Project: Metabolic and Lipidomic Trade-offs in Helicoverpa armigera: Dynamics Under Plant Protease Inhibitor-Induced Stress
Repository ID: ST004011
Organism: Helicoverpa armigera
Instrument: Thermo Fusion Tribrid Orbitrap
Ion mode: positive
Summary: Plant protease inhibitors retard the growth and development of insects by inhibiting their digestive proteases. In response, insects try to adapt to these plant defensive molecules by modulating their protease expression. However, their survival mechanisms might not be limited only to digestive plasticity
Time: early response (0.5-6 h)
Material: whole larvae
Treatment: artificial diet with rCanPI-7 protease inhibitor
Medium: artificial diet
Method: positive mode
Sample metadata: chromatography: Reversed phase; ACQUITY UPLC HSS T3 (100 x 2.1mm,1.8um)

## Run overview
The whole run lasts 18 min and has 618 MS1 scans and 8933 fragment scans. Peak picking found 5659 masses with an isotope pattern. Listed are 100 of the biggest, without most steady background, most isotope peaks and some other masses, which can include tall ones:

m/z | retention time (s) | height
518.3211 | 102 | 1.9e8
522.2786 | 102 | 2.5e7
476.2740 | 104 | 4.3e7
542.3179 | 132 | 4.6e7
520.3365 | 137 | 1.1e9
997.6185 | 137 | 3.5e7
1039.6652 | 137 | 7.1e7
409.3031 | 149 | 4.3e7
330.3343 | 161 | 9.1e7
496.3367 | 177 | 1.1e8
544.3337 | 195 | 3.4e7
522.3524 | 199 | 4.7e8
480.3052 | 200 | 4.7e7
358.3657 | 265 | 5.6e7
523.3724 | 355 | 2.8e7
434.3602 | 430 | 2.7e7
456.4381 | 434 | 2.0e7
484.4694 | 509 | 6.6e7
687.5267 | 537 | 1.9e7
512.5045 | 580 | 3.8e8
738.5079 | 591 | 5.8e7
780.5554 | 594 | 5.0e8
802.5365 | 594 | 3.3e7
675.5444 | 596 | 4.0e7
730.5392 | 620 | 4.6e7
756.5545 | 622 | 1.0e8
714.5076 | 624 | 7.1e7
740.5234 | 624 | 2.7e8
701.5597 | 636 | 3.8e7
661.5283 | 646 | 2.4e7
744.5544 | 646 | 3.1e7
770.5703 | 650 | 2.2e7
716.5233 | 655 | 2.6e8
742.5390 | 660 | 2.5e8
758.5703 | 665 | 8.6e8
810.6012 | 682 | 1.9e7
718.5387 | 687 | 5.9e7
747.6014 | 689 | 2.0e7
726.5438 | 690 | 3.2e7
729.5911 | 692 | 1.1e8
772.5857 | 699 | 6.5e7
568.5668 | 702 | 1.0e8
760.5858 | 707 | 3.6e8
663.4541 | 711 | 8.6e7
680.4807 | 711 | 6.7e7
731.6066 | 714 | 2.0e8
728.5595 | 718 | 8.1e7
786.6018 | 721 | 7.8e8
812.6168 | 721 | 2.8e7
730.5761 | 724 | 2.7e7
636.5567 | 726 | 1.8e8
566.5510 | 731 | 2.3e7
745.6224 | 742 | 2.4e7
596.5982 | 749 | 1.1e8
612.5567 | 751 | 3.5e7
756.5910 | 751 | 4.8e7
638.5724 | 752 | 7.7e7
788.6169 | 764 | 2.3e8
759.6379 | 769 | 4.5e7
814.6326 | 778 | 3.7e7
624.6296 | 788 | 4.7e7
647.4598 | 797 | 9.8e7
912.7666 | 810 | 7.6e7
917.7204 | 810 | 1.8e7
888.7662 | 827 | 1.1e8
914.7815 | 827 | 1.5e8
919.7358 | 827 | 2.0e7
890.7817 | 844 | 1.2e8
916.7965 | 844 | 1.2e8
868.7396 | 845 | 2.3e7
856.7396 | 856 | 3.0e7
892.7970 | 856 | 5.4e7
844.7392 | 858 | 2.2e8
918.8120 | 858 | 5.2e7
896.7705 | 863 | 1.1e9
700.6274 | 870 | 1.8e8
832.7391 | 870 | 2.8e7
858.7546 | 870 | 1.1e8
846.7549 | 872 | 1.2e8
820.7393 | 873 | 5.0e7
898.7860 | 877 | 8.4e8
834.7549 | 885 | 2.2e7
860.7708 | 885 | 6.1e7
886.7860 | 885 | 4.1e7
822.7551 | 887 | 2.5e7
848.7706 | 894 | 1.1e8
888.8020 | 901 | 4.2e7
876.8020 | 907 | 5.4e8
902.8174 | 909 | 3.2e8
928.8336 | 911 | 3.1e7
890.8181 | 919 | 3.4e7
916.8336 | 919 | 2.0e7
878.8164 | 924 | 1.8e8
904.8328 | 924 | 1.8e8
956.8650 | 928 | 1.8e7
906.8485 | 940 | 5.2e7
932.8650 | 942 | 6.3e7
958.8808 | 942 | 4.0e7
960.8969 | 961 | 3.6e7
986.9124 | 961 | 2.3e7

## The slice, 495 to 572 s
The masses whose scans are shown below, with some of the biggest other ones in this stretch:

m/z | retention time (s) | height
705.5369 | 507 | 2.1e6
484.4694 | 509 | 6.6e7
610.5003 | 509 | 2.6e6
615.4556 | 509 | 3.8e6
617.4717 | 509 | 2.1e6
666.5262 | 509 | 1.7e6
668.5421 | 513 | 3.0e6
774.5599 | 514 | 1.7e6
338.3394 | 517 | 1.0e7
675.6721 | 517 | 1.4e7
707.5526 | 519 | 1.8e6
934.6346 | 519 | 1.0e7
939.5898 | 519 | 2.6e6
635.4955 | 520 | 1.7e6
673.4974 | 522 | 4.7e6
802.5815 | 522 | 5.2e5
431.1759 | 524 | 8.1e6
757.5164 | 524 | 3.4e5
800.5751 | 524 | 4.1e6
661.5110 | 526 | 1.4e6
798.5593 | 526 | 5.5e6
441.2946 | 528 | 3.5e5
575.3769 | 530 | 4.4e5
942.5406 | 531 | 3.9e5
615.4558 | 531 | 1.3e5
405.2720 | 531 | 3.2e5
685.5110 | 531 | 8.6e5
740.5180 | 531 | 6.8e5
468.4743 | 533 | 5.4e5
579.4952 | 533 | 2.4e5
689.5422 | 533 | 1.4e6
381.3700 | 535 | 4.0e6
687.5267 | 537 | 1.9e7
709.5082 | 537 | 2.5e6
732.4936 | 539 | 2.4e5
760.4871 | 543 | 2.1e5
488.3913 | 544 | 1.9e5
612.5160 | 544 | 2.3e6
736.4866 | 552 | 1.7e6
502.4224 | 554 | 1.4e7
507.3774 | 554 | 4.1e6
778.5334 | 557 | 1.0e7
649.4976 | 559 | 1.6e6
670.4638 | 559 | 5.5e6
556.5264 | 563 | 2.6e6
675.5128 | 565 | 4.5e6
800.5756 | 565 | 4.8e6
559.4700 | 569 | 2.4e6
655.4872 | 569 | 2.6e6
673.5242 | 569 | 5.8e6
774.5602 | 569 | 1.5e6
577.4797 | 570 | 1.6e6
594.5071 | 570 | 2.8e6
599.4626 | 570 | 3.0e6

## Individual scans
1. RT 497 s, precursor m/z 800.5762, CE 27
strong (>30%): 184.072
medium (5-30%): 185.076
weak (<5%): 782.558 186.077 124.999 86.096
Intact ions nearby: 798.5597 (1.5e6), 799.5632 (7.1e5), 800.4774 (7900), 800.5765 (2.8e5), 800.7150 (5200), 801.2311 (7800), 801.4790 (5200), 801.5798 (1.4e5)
Best ion formula, uncertain: C44H83NO9P+. (p = 0.88). Class: Glycerophospholipids.
Peak formulas, by exact mass: 184.072 = C5H15NO4P+

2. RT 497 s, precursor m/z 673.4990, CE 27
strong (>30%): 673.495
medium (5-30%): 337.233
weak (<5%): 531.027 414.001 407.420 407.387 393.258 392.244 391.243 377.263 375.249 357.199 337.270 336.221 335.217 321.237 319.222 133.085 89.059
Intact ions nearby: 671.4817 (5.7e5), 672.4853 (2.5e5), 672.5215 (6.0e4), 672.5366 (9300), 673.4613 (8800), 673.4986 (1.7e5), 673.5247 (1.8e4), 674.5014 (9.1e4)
Best ion formula, uncertain: C39H70NaO7+.
Peak formulas, by exact mass: 319.222 = C18H32NaO3+ | 321.237 = C18H34NaO3+ | 335.217 = C18H32NaO4+ | 357.199 = C20H30NaO4+ | 377.263 = C21H38NaO4+ | 393.258 = C21H38NaO5+ | 407.420 = C28H55O+ | 673.495 = C39H70NaO7+ (precursor)

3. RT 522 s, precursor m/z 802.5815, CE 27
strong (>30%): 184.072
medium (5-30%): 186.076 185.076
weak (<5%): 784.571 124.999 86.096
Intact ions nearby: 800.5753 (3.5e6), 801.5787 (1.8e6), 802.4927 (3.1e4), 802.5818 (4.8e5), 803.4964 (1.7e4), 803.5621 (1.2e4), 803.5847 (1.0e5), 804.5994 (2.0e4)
Likely the lipid PC 36:3;O (C44H82NO9P, [M+H]+). What was isolated is the M+2 isotope of that ion. (p = 0.70)

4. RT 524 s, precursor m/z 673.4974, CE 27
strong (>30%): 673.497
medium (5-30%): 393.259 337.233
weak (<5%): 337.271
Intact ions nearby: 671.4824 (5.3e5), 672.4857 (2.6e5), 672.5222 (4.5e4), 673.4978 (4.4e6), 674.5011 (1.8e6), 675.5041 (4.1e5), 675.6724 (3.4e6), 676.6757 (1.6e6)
Ion C39H70NaO7+, likely [M+Na]+ of C39H70O7; structure open. (p = 0.77)

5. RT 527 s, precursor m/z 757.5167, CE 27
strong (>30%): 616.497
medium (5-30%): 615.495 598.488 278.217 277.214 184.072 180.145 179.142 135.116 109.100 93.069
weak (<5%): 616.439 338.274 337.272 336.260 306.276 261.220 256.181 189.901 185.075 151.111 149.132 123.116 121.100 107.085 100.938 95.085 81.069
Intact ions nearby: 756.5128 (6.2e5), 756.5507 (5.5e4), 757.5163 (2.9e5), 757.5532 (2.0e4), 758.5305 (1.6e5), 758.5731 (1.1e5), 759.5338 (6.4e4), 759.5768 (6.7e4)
Best ion formula, uncertain: C41H75NO9P+. What was isolated is the M+1 isotope of that ion. (p = 0.65)

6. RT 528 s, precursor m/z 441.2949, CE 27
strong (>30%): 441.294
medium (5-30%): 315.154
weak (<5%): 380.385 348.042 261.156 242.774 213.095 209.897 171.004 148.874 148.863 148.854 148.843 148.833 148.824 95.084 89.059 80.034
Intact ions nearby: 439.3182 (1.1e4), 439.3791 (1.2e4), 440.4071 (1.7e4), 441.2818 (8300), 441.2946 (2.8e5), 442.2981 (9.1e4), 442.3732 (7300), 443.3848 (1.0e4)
Best ion formula, uncertain: C26H42NaO4+. A better scan would help confirm this.

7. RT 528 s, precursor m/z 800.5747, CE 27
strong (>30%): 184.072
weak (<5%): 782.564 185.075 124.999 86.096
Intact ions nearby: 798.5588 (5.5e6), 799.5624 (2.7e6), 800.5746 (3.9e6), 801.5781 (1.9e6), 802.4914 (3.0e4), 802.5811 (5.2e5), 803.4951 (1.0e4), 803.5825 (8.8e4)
Best ion formula, uncertain: C44H83NO9P+. (p = 0.88). Class: Glycerophospholipids.
Peak formulas, by exact mass: 184.072 = C5H15NO4P+

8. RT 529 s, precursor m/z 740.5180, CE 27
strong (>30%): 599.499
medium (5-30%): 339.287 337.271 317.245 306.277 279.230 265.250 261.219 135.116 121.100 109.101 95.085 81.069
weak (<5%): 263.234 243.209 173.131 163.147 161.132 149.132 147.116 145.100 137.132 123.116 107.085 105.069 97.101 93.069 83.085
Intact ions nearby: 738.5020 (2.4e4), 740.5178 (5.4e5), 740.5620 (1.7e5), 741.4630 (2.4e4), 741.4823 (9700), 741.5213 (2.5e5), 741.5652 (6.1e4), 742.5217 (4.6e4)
Ion C41H75NO8P+, likely [M+H]+ of C41H74NO8P; structure open. (p = 0.99).
Peak formulas, by exact mass: 81.069 = C6H9+ | 95.085 = C7H11+ | 109.101 = C8H13+ | 121.100 = C9H13+ | 123.116 = C9H15+ | 135.116 = C10H15+ | 137.132 = C10H17+ | 149.132 = C11H17+ | 161.132 = C12H17+ | 243.209 = C18H27+ | 261.219 = C18H29O+ | 265.250 = C18H33O+ | 279.230 = C18H31O2+ | 306.277 = C20H36NO+ | 317.245 = C21H33O2+ | 337.271 = C21H37O3+ | 339.287 = C21H39O3+ | 599.499 = C39H67O4+

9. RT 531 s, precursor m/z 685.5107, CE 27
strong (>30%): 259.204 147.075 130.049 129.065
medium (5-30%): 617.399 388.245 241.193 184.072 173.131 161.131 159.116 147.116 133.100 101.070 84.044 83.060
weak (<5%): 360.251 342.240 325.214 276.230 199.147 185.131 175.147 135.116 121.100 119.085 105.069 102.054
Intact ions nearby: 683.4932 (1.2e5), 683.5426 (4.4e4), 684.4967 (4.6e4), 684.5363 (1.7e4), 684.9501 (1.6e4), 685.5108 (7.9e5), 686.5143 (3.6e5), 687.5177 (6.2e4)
Ion C39H70N2NaO6+, likely [M+Na]+ of C39H70N2O6; structure open. This ion alone may not settle the call. (p = 0.86).
Peak formulas, by exact mass: 83.060 = C4H7N2+ | 84.044 = C4H6NO+ | 101.070 = C4H9N2O+ | 102.054 = C4H8NO2+ | 119.085 = C9H11+ | 121.100 = C9H13+ | 129.065 = C5H9N2O2+ | 130.049 = C5H8NO3+ | 133.100 = C10H13+ | 135.116 = C10H15+ | 147.075 = C5H11N2O3+ | 147.116 = C11H15+ | 159.116 = C12H15+ | 161.131 = C12H17+ | 173.131 = C13H17+ | 175.147 = C13H19+ | 185.131 = C14H17+ | 199.147 = C15H19+

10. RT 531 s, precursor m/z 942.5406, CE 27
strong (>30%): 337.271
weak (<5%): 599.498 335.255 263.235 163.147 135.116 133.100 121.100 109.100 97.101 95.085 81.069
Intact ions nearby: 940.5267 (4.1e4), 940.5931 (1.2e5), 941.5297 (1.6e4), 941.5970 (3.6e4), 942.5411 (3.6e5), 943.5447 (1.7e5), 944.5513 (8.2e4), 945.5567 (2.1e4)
Best ion formula, uncertain: C46H82NNaO15P+. This ion alone may not settle the call. (p = 0.81)

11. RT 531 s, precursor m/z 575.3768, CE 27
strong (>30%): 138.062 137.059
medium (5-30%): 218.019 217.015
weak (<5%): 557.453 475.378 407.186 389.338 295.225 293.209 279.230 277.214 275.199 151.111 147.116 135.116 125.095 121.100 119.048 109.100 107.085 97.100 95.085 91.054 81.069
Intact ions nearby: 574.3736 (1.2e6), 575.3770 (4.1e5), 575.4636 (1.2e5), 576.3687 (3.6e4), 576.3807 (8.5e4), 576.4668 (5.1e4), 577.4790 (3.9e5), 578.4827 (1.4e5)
Ion C30H56NO7S+, likely [M+NH4]+ of C30H52O7S; structure open. What was isolated is the M+1 isotope of that ion. (p = 0.74)

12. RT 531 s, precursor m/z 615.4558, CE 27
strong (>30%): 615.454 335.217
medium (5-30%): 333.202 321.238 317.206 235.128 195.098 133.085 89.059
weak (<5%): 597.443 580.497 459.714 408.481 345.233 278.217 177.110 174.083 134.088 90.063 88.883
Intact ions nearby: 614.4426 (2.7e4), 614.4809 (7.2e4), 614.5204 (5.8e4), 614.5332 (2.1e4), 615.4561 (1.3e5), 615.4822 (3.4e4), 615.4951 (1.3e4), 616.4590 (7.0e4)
Ion C36H64NaO6+, likely [M+Na]+ of C36H64O6; structure open. (p = 0.75). Class: Fatty Acyls.
Possible structures for C36H64O6 [M+Na]+ (probability): CCCCCCCCC=CCCCCCCC(OC(=O)CCCCCCCC=CCCCCCCCC(=O)O)C(=O)O (0.07) | 12-(12-hydroxy-2-oxooctadec-9-enoyl)oxyoctadec-9-enoic acid, CCCCCCC(O)CC=CCCCCCCC(=O)C(=O)OC(CC=CCCCCCCCC(=O)O)CCCCCC (0.04) | something else (0.89)
Peak formulas, by exact mass: 195.098 = C9H16NaO3+ | 235.128 = C12H20NaO3+ | 317.206 = C18H30NaO3+ | 321.238 = C18H34NaO3+ | 597.443 = C36H62NaO5+ (H2O lost) | 615.454 = C36H64NaO6+ (precursor)

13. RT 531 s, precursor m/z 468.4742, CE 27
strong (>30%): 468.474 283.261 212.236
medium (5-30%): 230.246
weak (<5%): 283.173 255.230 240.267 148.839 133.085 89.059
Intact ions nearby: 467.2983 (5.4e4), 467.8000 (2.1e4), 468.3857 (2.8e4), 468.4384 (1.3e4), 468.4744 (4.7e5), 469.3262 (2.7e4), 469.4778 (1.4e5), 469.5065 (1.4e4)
Best ion formula, uncertain: C30H62NO2+. (p = 0.81).
Peak formulas, by exact mass: 212.236 = C14H30N+ | 230.246 = C14H32NO+ | 240.267 = C16H34N+ | 283.261 = C18H35O2+ | 468.474 = C30H62NO2+ (precursor)

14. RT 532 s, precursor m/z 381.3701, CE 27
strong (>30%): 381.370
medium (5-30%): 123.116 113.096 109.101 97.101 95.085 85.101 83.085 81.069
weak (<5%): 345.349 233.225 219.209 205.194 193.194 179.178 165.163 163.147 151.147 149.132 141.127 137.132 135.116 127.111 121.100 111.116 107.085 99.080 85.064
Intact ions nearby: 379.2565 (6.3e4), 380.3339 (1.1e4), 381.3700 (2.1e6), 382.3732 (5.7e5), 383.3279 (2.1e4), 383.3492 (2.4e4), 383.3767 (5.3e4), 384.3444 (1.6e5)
Ion C25H49O2+, likely [M+H]+ of C25H48O2; structure open. (p = 0.86).
Peak formulas, by exact mass: 81.069 = C6H9+ | 83.085 = C6H11+ | 85.064 = C5H9O+ | 85.101 = C6H13+ | 95.085 = C7H11+ | 97.101 = C7H13+ | 99.080 = C6H11O+ | 107.085 = C8H11+ | 109.101 = C8H13+ | 111.116 = C8H15+ | 113.096 = C7H13O+ | 121.100 = C9H13+ | 123.116 = C9H15+ | 127.111 = C8H15O+ | 135.116 = C10H15+ | 137.132 = C10H17+ | 141.127 = C9H17O+ | 149.132 = C11H17+ | 151.147 = C11H19+ | 163.147 = C12H19+ | 165.163 = C12H21+ | 179.178 = C13H23+ | 193.194 = C14H25+ | 205.194 = C15H25+ | 345.349 = C25H45+ (2 H2O lost) | 381.370 = C25H49O2+ (precursor)

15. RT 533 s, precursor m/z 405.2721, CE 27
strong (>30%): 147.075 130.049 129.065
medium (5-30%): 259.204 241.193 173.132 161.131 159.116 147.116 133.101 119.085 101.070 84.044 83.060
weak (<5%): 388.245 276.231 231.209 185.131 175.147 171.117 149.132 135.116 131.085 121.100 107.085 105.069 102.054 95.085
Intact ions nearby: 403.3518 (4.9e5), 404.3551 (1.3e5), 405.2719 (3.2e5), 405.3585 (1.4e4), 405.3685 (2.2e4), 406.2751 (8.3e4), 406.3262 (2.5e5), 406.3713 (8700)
Ion C23H37N2O4+, likely [M+H]+ of C23H36N2O4; structure open. (p = 0.75). Class: Carboxylic acids and derivatives.
Peak formulas, by exact mass: 83.060 = C4H7N2+ | 84.044 = C4H6NO+ | 101.070 = C4H9N2O+ | 102.054 = C4H8NO2+ | 105.069 = C8H9+ | 119.085 = C9H11+ | 129.065 = C5H9N2O2+ | 130.049 = C5H8NO3+ | 131.085 = C10H11+ | 133.101 = C10H13+ | 135.116 = C10H15+ | 147.075 = C5H11N2O3+ | 147.116 = C11H15+ | 159.116 = C12H15+ | 161.131 = C12H17+ | 173.132 = C13H17+ | 241.193 = C18H25+ | 259.204 = C18H27O+

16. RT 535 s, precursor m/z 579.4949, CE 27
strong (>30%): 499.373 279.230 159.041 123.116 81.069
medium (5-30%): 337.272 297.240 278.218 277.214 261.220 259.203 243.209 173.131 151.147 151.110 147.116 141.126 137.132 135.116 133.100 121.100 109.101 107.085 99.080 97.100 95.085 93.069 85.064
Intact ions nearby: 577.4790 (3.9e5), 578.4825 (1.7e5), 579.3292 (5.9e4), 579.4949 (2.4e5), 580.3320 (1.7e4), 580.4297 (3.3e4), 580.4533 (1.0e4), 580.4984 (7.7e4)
Ion C36H67O5+, likely [M+H]+ of C36H66O5; structure open. (p = 0.87). Class: Fatty Acyls.
Possible structures for C36H66O5 [M+H]+ (probability): CCCCCCC(O)CC=CCCCCCCCC(=O)OC(CC=CCCCCCCCC(=O)O)CCCCCC (0.14) | CCCCCCC(CCCCCCCCCCC(=O)O)OC(=O)CCCCCCCC=CCC1OC1CCCCC (in silico) (0.07) | CCCCCC=CCC(CCCCCCCCC(=O)O)OC(CC=CCCCCC)CCCCCCCCC(=O)O (0.05) | CCCCCC=CCCC(CCCCCCCC(=O)O)OC(CCC=CCCCCC)CCCCCCCC(=O)O (0.03) | something else (0.71)
Peak formulas, by exact mass: 81.069 = C6H9+ | 85.064 = C5H9O+ | 93.069 = C7H9+ | 95.085 = C7H11+ | 97.100 = C7H13+ | 99.080 = C6H11O+ | 107.085 = C8H11+ | 109.101 = C8H13+ | 121.100 = C9H13+ | 123.116 = C9H15+ | 133.100 = C10H13+ | 135.116 = C10H15+ | 137.132 = C10H17+ | 141.126 = C9H17O+ | 147.116 = C11H15+ | 151.110 = C10H15O+ | 151.147 = C11H19+ | 173.131 = C13H17+ | 243.209 = C18H27+ | 259.203 = C18H27O+ | 261.220 = C18H29O+ | 277.214 = C18H29O2+ | 279.230 = C18H31O2+ | 297.240 = C18H33O3+ | 337.272 = C21H37O3+

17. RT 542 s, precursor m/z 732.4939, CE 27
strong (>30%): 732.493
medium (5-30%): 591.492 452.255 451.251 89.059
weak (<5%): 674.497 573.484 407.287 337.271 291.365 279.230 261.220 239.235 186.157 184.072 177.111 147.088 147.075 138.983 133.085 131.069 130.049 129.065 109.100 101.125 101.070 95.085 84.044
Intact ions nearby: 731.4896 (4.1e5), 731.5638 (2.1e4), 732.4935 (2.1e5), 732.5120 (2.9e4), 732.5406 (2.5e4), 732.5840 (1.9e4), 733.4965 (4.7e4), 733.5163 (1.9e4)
Small ions: 147.075 C5H11N2O3+, 109.100 C8H13+, 101.070 C4H9N2O+, 95.085 C7H11+, 89.059 C4H9O2+, 84.044 C4H6NO+. Commonly read as 89.059 (polyethylene glycol unit), though other structures fit.

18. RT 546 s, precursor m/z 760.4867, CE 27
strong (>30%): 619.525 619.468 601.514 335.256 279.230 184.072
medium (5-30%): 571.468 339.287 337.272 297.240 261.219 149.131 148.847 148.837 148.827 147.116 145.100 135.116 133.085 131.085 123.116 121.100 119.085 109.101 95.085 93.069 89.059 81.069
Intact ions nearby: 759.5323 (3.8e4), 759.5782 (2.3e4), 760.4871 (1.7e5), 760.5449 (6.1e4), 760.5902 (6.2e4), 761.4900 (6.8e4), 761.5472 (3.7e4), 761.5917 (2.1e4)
Precursor loses C2H8NO4P to 619.468. Small ions: 149.131 C11H17+, 147.116 C11H15+, 145.100 C11H13+, 135.116 C10H15+, 131.085 C10H11+, 123.116 C9H15+, 121.100 C9H13+, 119.085 C9H11+, 109.101 C8H13+, 95.085 C7H11+, 93.069 C7H9+, 89.059 C4H9O2+, 81.069 C6H9+. Commonly read as 89.059 (polyethylene glycol unit), though other structures fit. The spectrum may be mixed.

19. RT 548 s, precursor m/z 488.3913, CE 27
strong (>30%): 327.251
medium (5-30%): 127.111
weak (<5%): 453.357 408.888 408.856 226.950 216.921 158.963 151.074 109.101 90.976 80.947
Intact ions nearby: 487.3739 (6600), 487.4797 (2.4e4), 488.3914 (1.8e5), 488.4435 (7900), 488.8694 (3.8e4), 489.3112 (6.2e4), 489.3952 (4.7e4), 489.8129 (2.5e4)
Ranked ion formulas (unconfirmed): C27H54NO6+, score 0.42.

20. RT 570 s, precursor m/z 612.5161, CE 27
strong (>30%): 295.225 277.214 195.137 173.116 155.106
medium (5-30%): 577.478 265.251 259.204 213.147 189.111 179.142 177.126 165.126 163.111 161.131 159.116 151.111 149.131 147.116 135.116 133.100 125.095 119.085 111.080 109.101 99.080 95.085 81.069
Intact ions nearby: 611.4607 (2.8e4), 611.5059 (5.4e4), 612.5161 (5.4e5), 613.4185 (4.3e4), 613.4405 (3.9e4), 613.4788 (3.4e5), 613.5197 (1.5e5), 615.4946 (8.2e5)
Ion C36H70NO6+, likely [M+NH4]+ of C36H66O6; structure open. (p = 0.75). Class: Fatty Acyls.
Peak formulas, by exact mass: 81.069 = C6H9+ | 95.085 = C7H11+ | 99.080 = C6H11O+ | 109.101 = C8H13+ | 111.080 = C7H11O+ | 119.085 = C9H11+ | 125.095 = C8H13O+ | 133.100 = C10H13+ | 135.116 = C10H15+ | 147.116 = C11H15+ | 149.131 = C11H17+ | 151.111 = C10H15O+ | 155.106 = C9H15O2+ | 159.116 = C12H15+ | 161.131 = C12H17+ | 163.111 = C11H15O+ | 165.126 = C11H17O+ | 173.116 = C9H17O3+ | 177.126 = C12H17O+ | 179.142 = C12H19O+ | 189.111 = C9H17O4+ | 195.137 = C12H19O2+ | 213.147 = C12H21O3+ | 259.204 = C18H27O+ | 265.251 = C18H33O+ | 277.214 = C18H29O2+ | 295.225 = C18H31O3+ | 577.478 = C36H65O5+ (H2O + NH3 lost)

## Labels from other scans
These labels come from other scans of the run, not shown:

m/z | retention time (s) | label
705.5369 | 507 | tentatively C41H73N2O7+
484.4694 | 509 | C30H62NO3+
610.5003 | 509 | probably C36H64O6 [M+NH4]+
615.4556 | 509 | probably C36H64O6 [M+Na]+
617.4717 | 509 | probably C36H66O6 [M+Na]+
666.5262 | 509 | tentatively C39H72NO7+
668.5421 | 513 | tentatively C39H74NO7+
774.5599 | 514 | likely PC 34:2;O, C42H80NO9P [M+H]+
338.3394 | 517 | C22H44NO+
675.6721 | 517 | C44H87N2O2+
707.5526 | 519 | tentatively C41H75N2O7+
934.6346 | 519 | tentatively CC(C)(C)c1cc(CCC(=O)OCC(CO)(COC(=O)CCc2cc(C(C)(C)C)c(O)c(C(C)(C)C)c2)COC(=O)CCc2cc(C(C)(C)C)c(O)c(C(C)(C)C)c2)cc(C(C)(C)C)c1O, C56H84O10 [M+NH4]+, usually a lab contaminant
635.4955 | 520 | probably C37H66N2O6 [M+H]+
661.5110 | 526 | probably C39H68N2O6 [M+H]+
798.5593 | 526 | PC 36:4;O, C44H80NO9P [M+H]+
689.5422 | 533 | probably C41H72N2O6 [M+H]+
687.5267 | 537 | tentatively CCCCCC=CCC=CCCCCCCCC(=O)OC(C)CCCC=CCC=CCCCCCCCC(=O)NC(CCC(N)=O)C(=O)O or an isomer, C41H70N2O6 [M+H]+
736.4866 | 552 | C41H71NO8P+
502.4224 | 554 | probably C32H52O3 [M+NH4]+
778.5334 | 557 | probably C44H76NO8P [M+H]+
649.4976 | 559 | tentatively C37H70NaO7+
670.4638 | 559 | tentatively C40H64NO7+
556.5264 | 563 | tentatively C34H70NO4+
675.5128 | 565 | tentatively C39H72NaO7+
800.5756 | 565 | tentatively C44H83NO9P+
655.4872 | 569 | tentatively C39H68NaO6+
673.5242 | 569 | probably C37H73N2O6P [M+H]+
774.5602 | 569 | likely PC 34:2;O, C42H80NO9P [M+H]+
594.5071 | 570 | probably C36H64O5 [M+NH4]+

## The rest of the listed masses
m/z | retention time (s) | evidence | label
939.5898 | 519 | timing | probably [M+Na]+ of the molecule that gives 934.6346 (C56H84O10), usually a lab contaminant
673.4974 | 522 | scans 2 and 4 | probably C39H70O7 [M+Na]+
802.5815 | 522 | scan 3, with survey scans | probably an isotope peak of 800.5751
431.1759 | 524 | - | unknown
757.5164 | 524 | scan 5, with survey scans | probably an isotope peak of 756.5129
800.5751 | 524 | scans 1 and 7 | tentatively C44H83NO9P+
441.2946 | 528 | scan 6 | tentatively C26H42NaO4+
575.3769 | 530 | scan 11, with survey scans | probably an isotope peak of 574.3735
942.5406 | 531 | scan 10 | tentatively C46H82NNaO15P+
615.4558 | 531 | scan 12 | probably C36H64O6 [M+Na]+
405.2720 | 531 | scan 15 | probably C23H36N2O4 [M+H]+
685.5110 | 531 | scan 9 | probably C39H70N2O6 [M+Na]+
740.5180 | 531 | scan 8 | probably C41H74NO8P [M+H]+
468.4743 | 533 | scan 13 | tentatively C30H62NO2+
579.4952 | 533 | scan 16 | probably C36H66O5 [M+H]+
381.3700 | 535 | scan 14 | probably C25H48O2 [M+H]+
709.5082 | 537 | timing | probably [M+Na]+ of the molecule that gives 687.5267 (C41H70N2O6)
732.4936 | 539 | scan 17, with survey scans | probably an isotope peak of 731.4897
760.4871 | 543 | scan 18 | unknown
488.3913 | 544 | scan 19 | unknown
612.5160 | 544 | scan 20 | probably C36H66O6 [M+NH4]+
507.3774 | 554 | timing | probably [M+Na]+ of the molecule that gives 502.4224 (C32H52O3)
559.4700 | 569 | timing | probably [M+H-H2O]+ of the molecule that gives 594.5071 (C36H64O5)
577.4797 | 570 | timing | probably [M+H]+ of the molecule that gives 594.5071 (C36H64O5)
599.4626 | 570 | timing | probably [M+Na]+ of the molecule that gives 594.5071 (C36H64O5)

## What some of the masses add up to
- At 519 s, 2 masses probably come from one molecule, tentatively CC(C)(C)c1cc(CCC(=O)OCC(CO)(COC(=O)CCc2cc(C(C)(C)C)c(O)c(C(C)(C)C)c2)COC(=O)CCc2cc(C(C)(C)C)c(O)c(C(C)(C)C)c2)cc(C(C)(C)C)c1O (C56H84O10), usually a lab contaminant: 934.6346 [M+NH4]+ and 939.5898 [M+Na]+.
- At 537 s, 2 masses probably come from one molecule, tentatively CCCCCC=CCC=CCCCCCCCC(=O)OC(C)CCCC=CCC=CCCCCCCCC(=O)NC(CCC(N)=O)C(=O)O or an isomer (C41H70N2O6): 687.5267 [M+H]+ and 709.5082 [M+Na]+.
- At 554 s, 2 masses probably come from one molecule, C32H52O3: 502.4224 [M+NH4]+ and 507.3774 [M+Na]+.
- At 570 s, 4 masses probably come from one molecule, C36H64O5: 594.5071 [M+NH4]+, 577.4797 [M+H]+, 599.4626 [M+Na]+ and 559.4700 [M+H-H2O]+.